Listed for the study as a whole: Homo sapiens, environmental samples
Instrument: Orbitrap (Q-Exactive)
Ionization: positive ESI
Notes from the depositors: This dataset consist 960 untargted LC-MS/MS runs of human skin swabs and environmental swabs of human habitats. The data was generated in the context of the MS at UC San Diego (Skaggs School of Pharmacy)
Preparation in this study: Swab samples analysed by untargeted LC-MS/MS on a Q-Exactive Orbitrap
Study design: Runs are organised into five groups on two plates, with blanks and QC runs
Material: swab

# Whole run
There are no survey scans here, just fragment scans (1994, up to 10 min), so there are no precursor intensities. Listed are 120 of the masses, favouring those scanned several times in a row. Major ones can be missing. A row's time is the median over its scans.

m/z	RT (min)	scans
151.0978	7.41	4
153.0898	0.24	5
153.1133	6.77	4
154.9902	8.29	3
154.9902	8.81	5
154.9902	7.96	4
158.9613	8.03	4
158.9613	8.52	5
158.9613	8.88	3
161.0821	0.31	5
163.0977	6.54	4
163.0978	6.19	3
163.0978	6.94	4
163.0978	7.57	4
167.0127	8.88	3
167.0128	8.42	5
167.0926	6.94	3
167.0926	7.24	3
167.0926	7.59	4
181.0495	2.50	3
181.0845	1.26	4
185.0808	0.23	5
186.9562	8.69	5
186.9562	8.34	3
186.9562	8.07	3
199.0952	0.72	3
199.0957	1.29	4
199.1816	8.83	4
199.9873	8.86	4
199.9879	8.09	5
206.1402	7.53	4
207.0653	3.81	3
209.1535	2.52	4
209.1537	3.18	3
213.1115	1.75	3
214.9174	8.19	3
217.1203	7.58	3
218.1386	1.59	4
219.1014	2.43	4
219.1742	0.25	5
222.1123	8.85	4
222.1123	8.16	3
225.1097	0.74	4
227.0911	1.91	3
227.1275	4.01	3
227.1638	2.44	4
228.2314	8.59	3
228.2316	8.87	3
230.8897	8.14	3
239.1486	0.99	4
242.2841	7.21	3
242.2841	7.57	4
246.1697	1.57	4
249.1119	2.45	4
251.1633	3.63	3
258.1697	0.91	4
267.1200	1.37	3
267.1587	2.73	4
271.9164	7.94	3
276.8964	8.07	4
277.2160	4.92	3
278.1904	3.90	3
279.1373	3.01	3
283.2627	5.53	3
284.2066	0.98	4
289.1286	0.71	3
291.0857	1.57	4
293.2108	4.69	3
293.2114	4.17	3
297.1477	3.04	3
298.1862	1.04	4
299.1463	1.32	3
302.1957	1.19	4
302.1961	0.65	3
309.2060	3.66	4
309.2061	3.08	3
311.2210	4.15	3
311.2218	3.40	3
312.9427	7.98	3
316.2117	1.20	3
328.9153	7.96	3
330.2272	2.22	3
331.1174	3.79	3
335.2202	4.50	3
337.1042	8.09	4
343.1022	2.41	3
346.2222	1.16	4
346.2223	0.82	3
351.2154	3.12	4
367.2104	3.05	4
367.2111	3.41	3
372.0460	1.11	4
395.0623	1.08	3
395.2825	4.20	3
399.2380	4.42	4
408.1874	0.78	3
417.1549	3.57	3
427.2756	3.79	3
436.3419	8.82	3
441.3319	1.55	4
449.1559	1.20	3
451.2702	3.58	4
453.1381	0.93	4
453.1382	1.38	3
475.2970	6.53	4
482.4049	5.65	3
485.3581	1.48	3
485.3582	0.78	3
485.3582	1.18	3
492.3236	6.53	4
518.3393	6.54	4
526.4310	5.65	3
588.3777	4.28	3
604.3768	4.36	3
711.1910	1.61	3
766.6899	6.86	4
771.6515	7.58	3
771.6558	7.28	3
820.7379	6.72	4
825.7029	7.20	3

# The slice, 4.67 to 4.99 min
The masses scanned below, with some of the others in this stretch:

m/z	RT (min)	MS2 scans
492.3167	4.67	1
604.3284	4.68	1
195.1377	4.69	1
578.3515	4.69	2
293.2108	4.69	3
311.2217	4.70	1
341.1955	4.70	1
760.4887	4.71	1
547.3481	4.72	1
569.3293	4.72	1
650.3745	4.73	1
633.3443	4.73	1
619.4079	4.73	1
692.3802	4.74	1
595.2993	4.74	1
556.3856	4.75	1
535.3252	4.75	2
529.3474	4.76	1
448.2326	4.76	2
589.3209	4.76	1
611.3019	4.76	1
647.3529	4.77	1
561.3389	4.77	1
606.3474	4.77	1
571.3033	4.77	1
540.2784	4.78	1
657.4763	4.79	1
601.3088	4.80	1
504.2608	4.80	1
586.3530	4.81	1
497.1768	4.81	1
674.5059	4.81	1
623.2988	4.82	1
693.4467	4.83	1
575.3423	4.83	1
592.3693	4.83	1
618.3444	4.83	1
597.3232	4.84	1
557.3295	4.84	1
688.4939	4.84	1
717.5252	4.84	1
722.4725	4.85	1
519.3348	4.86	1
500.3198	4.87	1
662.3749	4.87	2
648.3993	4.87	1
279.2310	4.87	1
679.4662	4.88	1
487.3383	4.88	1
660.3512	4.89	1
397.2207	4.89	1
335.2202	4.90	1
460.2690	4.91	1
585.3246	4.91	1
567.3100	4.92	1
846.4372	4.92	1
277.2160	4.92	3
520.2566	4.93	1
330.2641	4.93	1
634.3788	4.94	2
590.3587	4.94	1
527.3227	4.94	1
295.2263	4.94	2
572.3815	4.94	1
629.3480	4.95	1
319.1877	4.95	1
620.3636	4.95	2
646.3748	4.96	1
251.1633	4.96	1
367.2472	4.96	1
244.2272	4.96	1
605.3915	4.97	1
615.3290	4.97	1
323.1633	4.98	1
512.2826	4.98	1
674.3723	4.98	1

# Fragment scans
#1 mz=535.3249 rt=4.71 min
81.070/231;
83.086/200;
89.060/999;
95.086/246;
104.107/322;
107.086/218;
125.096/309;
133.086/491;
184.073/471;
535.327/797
Low-mass fragments fit 107.086 C8H11+, 104.107 C5H14NO+, 95.086 C7H11+, 89.060 C4H9O2+, 83.086 C6H11+, 81.070 C6H9+. No formula scored well. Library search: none.

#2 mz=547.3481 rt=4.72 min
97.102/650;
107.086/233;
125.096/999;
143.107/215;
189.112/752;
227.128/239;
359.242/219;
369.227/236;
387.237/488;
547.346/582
C28H51O10+; most likely C28H50O10 as [M+H]+. No structure assigned. Confidence 0.85.
Peak assignments: 97.102: C7H13+; 107.086: C8H11+; 143.107: C8H15O2+; 189.112: C9H17O4+; 227.128: C12H19O4+; 359.242: C19H35O6+; 369.227: C20H33O6+; 387.237: C20H35O7+; 547.346: C28H51O10+ (precursor)

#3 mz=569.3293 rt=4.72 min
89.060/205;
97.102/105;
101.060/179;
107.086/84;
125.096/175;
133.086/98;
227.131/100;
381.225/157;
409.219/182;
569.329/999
Comes out with scan 2, and the two masses fit one molecule, C28H50O10, as [M+H]+ there and [M+Na]+ here. So this ion is probably C28H50NaO10+.
Peak assignments: 89.060: C4H9O2+; 97.102: C7H13+; 101.060: C5H9O2+; 107.086: C8H11+; 381.225: C19H34NaO6+; 409.219: C20H34NaO7+; 569.329: C28H50NaO10+ (precursor)

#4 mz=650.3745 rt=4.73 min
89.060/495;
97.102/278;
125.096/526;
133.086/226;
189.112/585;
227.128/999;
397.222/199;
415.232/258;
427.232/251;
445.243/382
Best ion formula, uncertain: C31H56NO13+.
Peak assignments: 89.060: C4H9O2+; 97.102: C7H13+; 189.112: C9H17O4+; 227.128: C12H19O4+; 397.222: C21H33O7+; 415.232: C21H35O8+; 427.232: C22H35O8+; 445.243: C22H37O9+

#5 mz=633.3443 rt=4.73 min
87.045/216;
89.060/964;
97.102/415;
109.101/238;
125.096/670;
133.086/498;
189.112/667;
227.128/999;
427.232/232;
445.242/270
Best ion formula, uncertain: C31H53O13+. This ion alone may not settle the call. Confidence 0.73.
Peak assignments: 87.045: C4H7O2+; 89.060: C4H9O2+; 97.102: C7H13+; 109.101: C8H13+; 189.112: C9H17O4+; 227.128: C12H19O4+; 427.232: C22H35O8+; 445.242: C22H37O9+

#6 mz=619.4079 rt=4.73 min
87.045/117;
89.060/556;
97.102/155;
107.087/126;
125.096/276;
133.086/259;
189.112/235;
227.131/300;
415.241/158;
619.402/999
Low-mass fragments fit 97.102 C7H13+, 89.060 C4H9O2+, 87.045 C4H7O2+. No formula scored well. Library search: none.

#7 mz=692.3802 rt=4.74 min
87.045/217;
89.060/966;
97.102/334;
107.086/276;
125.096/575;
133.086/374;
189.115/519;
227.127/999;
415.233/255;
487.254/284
Best ion formula, uncertain: C33H58NO14+. This scan alone may not settle the call. Confidence 0.68.
Peak assignments: 87.045: C4H7O2+; 89.060: C4H9O2+; 97.102: C7H13+; 107.086: C8H11+; 189.115: C12H15NO+•; 227.127: C12H19O4+; 415.233: C21H35O8+; 487.254: C24H39O10+

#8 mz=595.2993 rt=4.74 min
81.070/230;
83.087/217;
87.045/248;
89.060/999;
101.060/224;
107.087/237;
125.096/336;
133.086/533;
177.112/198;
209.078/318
Low-mass fragments fit 101.060 C5H9O2+, 89.060 C4H9O2+, 87.045 C4H7O2+, 81.070 C6H9+. No formula scored well. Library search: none.

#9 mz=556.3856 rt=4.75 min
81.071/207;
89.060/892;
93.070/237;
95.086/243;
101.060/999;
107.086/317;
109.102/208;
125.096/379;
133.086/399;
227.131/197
C30H54NO8+; most likely C30H50O8 as [M+NH4]+. No structure assigned. This ion alone may not settle the call. Confidence 0.72.
Peak assignments: 81.071: C6H9+; 93.070: C7H9+; 95.086: C7H11+; 101.060: C5H9O2+; 107.086: C8H11+; 109.102: C8H13+; 227.131: C15H17NO+•

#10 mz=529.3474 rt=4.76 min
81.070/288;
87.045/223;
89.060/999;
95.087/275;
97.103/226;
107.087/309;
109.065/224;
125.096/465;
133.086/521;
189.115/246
Low-mass fragments fit 109.065 C7H9O+, 89.060 C4H9O2+, 87.045 C4H7O2+, 81.070 C6H9+. Ranked ion formulas (unconfirmed): C27H49N2O8+, score 0.15. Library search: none.

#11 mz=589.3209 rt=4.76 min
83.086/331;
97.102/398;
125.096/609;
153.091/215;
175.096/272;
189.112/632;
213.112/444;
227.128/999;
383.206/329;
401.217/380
Best ion formula, uncertain: C29H49O12+.
Peak assignments: 83.086: C6H11+; 97.102: C7H13+; 153.091: C9H13O2+; 175.096: C8H15O4+; 189.112: C9H17O4+; 213.112: C11H17O4+; 227.128: C12H19O4+; 383.206: C20H31O7+; 401.217: C20H33O8+

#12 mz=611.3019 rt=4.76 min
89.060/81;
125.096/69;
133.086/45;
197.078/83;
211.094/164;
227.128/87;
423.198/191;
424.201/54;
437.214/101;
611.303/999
Best ion formula, uncertain: C29H48NaO12+.
Peak assignments: 89.060: C4H9O2+; 197.078: C8H14NaO4+; 211.094: C9H16NaO4+; 227.128: C12H19O4+; 423.198: C20H32NaO8+; 437.214: C21H34NaO8+; 611.303: C29H48NaO12+ (precursor)

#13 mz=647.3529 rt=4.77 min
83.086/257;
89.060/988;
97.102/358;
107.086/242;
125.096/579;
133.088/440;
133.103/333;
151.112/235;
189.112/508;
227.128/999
Low-mass fragments fit 107.086 C8H11+, 97.102 C7H13+, 89.060 C4H9O2+, 83.086 C6H11+. No formula scored well. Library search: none.

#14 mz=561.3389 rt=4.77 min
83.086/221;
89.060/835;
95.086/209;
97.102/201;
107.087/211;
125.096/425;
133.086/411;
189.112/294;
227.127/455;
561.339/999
Comes out with scan 9, and together they fit one molecule, C30H50O8, as [M+NH4]+ there and [M+Na]+ here. The ion is then C30H50NaO8+.
Peak assignments: 83.086: C6H11+; 95.086: C7H11+; 97.102: C7H13+; 189.112: C9H17O4+; 227.127: C12H19O4+; 561.339: C30H50NaO8+ (precursor)

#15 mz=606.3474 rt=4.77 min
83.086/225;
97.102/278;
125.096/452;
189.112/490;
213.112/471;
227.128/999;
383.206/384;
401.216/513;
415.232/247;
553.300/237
Best ion formula, uncertain: C29H52NO12+.
Peak assignments: 83.086: C6H11+; 97.102: C7H13+; 189.112: C9H17O4+; 213.112: C11H17O4+; 227.128: C12H19O4+; 383.206: C20H31O7+; 401.216: C20H33O8+; 415.232: C21H35O8+; 553.300: C29H45O10+

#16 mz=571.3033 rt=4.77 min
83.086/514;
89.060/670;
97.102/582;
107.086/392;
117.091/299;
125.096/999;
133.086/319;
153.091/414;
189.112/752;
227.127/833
Low-mass fragments fit 117.091 C6H13O2+, 107.086 C8H11+, 97.102 C7H13+, 89.060 C4H9O2+, 83.086 C6H11+. No formula scored well. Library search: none.

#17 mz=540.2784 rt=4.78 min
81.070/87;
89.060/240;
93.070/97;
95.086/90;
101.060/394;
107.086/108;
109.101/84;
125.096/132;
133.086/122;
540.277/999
Low-mass fragments fit 109.101 C8H13+, 107.086 C8H11+, 101.060 C5H9O2+, 95.086 C7H11+, 93.070 C7H9+, 89.060 C4H9O2+, 81.070 C6H9+. Ranked ion formulas (unconfirmed): C27H42NO10+, score 0.38. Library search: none.

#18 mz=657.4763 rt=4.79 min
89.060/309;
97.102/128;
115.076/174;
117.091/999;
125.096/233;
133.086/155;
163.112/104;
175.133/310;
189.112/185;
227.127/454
Likely PPG (11), CC(O)COC(C)COC(C)COC(C)COC(C)COC(C)COC(C)COC(C)COC(C)COC(C)COC(C)CO (C33H68O12, [M+H]+). Confidence 0.82. Class: Organooxygen compounds. This scan alone may not settle the call.
Peak assignments: 89.060: C4H9O2+; 97.102: C7H13+; 115.076: C6H11O2+; 117.091: C6H13O2+; 163.112: C11H15O+; 175.133: C9H19O3+; 189.112: C9H17O4+; 227.127: C12H19O4+
Candidates for C33H68O12 [M+H]+, with the chance of each: PPG (11), CC(O)COC(C)COC(C)COC(C)COC(C)COC(C)COC(C)COC(C)COC(C)COC(C)COC(C)CO 0.82; something else 0.18

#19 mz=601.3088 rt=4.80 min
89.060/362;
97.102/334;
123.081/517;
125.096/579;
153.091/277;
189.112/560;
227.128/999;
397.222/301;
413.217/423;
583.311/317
Low-mass fragments fit 97.102 C7H13+, 89.060 C4H9O2+. No formula scored well. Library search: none.

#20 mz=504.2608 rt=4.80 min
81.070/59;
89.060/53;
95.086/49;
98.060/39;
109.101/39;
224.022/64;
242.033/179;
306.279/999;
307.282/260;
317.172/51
Best ion formula, uncertain: C24H42NO8S+. Confidence 0.56.
Peak assignments: 81.070: C6H9+; 89.060: C4H9O2+; 95.086: C7H11+; 224.022: C6H10NO6S+; 242.033: C6H12NO7S+; 306.279: C20H36NO+
Candidates, with the chance of each: CCCCCCCCCCCCCC=CC=CC(=O)NCCOC(=O)CC(C(=O)O)S(=O)(=O)O as [M+H]+ 0.20; CCCCCCC(O)CC=CCCCCCCCC(=O)NCCOC(=O)C(CC(=O)O)S(=O)(=O)O as [M+H-H2O]+ 0.03; something else 0.77

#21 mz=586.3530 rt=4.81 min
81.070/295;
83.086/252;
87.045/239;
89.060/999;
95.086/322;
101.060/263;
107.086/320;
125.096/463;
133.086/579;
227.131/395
Low-mass fragments fit 107.086 C8H11+, 101.060 C5H9O2+, 95.086 C7H11+, 89.060 C4H9O2+, 87.045 C4H7O2+, 83.086 C6H11+, 81.070 C6H9+. No formula scored well. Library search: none.

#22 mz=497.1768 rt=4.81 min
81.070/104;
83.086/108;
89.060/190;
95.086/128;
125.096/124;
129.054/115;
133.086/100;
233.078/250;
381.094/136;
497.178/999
Low-mass fragments fit 95.086 C7H11+, 89.060 C4H9O2+, 83.086 C6H11+, 81.070 C6H9+. Ranked ion formulas (unconfirmed): C22H29N2O11+, score 0.34. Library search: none. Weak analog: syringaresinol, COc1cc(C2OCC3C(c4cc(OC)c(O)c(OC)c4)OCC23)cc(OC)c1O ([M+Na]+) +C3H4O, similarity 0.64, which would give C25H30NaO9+.

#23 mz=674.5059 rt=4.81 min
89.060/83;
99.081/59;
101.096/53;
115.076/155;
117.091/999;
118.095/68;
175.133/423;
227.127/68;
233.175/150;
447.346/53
Tentatively PPG (11), CC(O)COC(C)COC(C)COC(C)COC(C)COC(C)COC(C)COC(C)COC(C)COC(C)COC(C)CO (C33H68O12, [M+NH4]+). Confidence 0.51. Class: Organooxygen compounds.
Peak assignments: 89.060: C4H9O2+; 99.081: C6H11O+; 101.096: C6H13O+; 115.076: C6H11O2+; 117.091: C6H13O2+; 175.133: C9H19O3+; 227.127: C12H19O4+; 233.175: C12H25O4+
Candidates for C33H68O12 [M+NH4]+, with the chance of each: PPG (11), CC(O)COC(C)COC(C)COC(C)COC(C)COC(C)COC(C)COC(C)COC(C)COC(C)COC(C)CO 0.51; something else 0.49

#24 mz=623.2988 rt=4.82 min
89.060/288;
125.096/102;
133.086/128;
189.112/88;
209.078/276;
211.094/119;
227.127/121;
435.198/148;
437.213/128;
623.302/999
Low-mass fragments fit 89.060 C4H9O2+. No formula scored well. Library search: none.

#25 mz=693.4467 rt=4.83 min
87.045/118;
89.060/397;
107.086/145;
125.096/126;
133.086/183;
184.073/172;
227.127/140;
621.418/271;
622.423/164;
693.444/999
Low-mass fragments fit 107.086 C8H11+, 89.060 C4H9O2+, 87.045 C4H7O2+. No formula scored well. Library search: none.

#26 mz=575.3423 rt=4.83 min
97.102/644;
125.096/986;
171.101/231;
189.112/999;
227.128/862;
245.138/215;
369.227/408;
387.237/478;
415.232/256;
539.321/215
Best ion formula, uncertain: C29H51O11+.
Peak assignments: 97.102: C7H13+; 171.101: C9H15O3+; 189.112: C9H17O4+; 227.128: C12H19O4+; 245.138: C12H21O5+; 369.227: C20H33O6+; 387.237: C20H35O7+; 415.232: C21H35O8+; 539.321: C29H47O9+

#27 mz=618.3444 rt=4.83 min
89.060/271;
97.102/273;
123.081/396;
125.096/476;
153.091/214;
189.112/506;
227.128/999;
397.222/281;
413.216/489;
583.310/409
Mass differences fit H2O + NH3 to 583.310. Low-mass fragments fit 97.102 C7H13+, 89.060 C4H9O2+. No formula scored well. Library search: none.

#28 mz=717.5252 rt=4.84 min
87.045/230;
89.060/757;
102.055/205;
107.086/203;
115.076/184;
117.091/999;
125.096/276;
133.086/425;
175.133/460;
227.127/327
Best ion formula, uncertain: C36H75O13+. What was isolated is the M+2 isotope of that ion. Confidence 0.55.

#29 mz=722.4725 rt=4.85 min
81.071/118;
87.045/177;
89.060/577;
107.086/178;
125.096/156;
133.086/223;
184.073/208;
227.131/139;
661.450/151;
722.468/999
Low-mass fragments fit 107.086 C8H11+, 89.060 C4H9O2+, 87.045 C4H7O2+, 81.071 C6H9+. Ranked ion formulas (unconfirmed): C40H69NO8P+, score 0.16. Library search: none.

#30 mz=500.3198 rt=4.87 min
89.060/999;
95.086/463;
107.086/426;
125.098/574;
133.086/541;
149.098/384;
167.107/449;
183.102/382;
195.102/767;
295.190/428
C26H46NO8+; most likely C26H42O8 as [M+NH4]+. No structure assigned. This scan alone may not settle the call. Confidence 0.83.
Peak assignments: 89.060: C4H9O2+; 95.086: C7H11+; 107.086: C8H11+; 167.107: C10H15O2+; 183.102: C10H15O3+; 195.102: C11H15O3+; 295.190: C17H27O4+

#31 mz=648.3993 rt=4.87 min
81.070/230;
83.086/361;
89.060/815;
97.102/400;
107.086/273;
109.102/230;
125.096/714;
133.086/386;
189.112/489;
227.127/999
Best ion formula, uncertain: C32H58NO12+. Confidence 0.52.
Peak assignments: 81.070: C6H9+; 83.086: C6H11+; 89.060: C4H9O2+; 97.102: C7H13+; 107.086: C8H11+; 109.102: C8H13+; 189.112: C9H17O4+; 227.127: C12H19O4+

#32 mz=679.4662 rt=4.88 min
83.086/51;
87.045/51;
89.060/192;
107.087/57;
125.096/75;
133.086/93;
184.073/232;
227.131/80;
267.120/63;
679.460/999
Low-mass fragments fit 89.060 C4H9O2+, 87.045 C4H7O2+, 83.086 C6H11+. No formula scored well. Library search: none.

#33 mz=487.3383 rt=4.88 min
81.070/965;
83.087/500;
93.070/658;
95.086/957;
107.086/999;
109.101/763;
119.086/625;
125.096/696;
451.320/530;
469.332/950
Best ion formula, uncertain: C30H47O5+. This scan alone may not settle the call. Confidence 0.76.
Peak assignments: 81.070: C6H9+; 93.070: C7H9+; 95.086: C7H11+; 107.086: C8H11+; 109.101: C8H13+; 119.086: C9H11+; 451.320: C30H43O3+; 469.332: C30H45O4+

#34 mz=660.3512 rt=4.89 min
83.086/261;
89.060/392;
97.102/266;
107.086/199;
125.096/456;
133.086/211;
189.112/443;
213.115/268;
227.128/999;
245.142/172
Low-mass fragments fit 107.086 C8H11+, 97.102 C7H13+, 89.060 C4H9O2+, 83.086 C6H11+. No formula scored well. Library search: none.

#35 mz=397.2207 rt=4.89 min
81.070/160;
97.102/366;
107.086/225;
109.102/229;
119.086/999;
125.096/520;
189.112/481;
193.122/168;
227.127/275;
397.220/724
Low-mass fragments fit 119.086 C9H11+, 109.102 C8H13+, 107.086 C8H11+, 97.102 C7H13+, 81.070 C6H9+. Ranked ion formulas (unconfirmed): C21H33O7+, score 0.42. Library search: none. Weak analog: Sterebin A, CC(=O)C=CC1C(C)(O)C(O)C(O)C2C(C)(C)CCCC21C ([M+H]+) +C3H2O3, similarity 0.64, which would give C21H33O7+.

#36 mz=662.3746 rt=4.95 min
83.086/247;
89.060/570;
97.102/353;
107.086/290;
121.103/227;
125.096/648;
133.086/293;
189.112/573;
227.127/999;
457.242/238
Best ion formula, uncertain: C32H56NO13+. This scan alone may not settle the call. Confidence 0.73.
Peak assignments: 83.086: C6H11+; 89.060: C4H9O2+; 97.102: C7H13+; 107.086: C8H11+; 189.112: C9H17O4+; 227.127: C12H19O4+; 457.242: C23H37O9+

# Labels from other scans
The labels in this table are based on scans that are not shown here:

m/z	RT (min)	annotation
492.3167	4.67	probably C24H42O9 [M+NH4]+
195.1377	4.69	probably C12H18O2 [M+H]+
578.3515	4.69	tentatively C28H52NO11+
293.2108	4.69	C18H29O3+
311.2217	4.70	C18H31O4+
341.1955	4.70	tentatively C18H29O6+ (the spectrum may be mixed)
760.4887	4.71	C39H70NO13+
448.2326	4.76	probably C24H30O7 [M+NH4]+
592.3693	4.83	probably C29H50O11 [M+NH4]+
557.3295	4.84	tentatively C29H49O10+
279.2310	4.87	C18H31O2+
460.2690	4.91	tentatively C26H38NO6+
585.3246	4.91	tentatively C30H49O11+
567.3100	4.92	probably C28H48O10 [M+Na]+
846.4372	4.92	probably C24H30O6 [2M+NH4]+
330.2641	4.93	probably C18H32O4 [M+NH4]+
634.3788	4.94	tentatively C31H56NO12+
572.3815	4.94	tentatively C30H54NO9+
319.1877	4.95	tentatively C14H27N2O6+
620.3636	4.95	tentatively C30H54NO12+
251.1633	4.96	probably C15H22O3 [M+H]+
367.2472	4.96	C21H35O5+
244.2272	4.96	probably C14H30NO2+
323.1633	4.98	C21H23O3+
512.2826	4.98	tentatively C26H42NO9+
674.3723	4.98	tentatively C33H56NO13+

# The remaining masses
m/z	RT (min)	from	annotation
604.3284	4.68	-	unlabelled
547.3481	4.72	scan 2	probably C28H50O10 [M+H]+
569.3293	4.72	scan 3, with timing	probably [M+Na]+ of the molecule that gives 547.3481 (C28H50O10)
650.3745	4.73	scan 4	tentatively C31H56NO13+
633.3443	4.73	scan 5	tentatively C31H53O13+
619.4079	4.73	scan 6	unlabelled
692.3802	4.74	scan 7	tentatively C33H58NO14+
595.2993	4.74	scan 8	unlabelled
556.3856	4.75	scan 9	probably C30H50O8 [M+NH4]+
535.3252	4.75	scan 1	unlabelled
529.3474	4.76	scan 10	unlabelled
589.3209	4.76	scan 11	tentatively C29H49O12+
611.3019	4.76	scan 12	tentatively C29H48NaO12+
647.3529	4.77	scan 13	unlabelled
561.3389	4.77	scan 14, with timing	probably [M+Na]+ of the molecule that gives 556.3856 (C30H50O8)
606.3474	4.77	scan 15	tentatively C29H52NO12+
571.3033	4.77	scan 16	unlabelled
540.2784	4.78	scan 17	unlabelled
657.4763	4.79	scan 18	likely PPG (11), C33H68O12 [M+H]+, usually a lab contaminant
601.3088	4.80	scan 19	unlabelled
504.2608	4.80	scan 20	tentatively C24H42NO8S+
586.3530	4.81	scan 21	unlabelled
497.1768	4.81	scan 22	unlabelled
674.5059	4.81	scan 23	tentatively PPG (11), C33H68O12 [M+NH4]+, usually a lab contaminant
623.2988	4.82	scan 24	unlabelled
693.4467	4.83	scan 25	unlabelled
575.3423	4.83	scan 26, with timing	probably [M+H]+ of the molecule that gives 592.3693 (C29H50O11)
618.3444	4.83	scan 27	unlabelled
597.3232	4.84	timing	probably [M+Na]+ of the molecule that gives 592.3693 (C29H50O11)
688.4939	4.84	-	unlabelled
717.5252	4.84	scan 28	perhaps an isotope peak of C36H75O13+
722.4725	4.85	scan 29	unlabelled
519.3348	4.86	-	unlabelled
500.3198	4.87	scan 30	probably C26H42O8 [M+NH4]+
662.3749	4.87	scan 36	tentatively C32H56NO13+
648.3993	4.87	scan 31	tentatively C32H58NO12+
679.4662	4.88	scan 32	unlabelled
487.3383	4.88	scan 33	tentatively C30H47O5+
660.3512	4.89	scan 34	unlabelled
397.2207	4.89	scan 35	unlabelled
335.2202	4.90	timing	probably [M+Na]+ of the molecule that gives 330.2641 (C18H32O4)
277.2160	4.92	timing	probably [M+H-2H2O]+ of the molecule that gives 330.2641 (C18H32O4)
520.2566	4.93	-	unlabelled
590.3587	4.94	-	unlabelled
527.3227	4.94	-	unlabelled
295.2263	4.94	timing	probably [M+H-H2O]+ of the molecule that gives 330.2641 (C18H32O4)
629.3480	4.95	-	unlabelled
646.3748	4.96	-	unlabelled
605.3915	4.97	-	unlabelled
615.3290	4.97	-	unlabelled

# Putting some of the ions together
- At 4.72 min, 2 masses probably come from one molecule, C28H50O10: 547.3481 [M+H]+ and 569.3293 [M+Na]+.
- At 4.75 min, 2 masses probably come from one molecule, C30H50O8: 556.3856 [M+NH4]+ and 561.3389 [M+Na]+.
- At 4.83 min, 3 masses probably come from one molecule, C29H50O11: 592.3693 [M+NH4]+, 575.3423 [M+H]+ and 597.3232 [M+Na]+.
- At 4.93 min, 4 masses probably come from one molecule, C18H32O4: 330.2641 [M+NH4]+, 335.2202 [M+Na]+, 295.2263 [M+H-H2O]+ and 277.2160 [M+H-2H2O]+.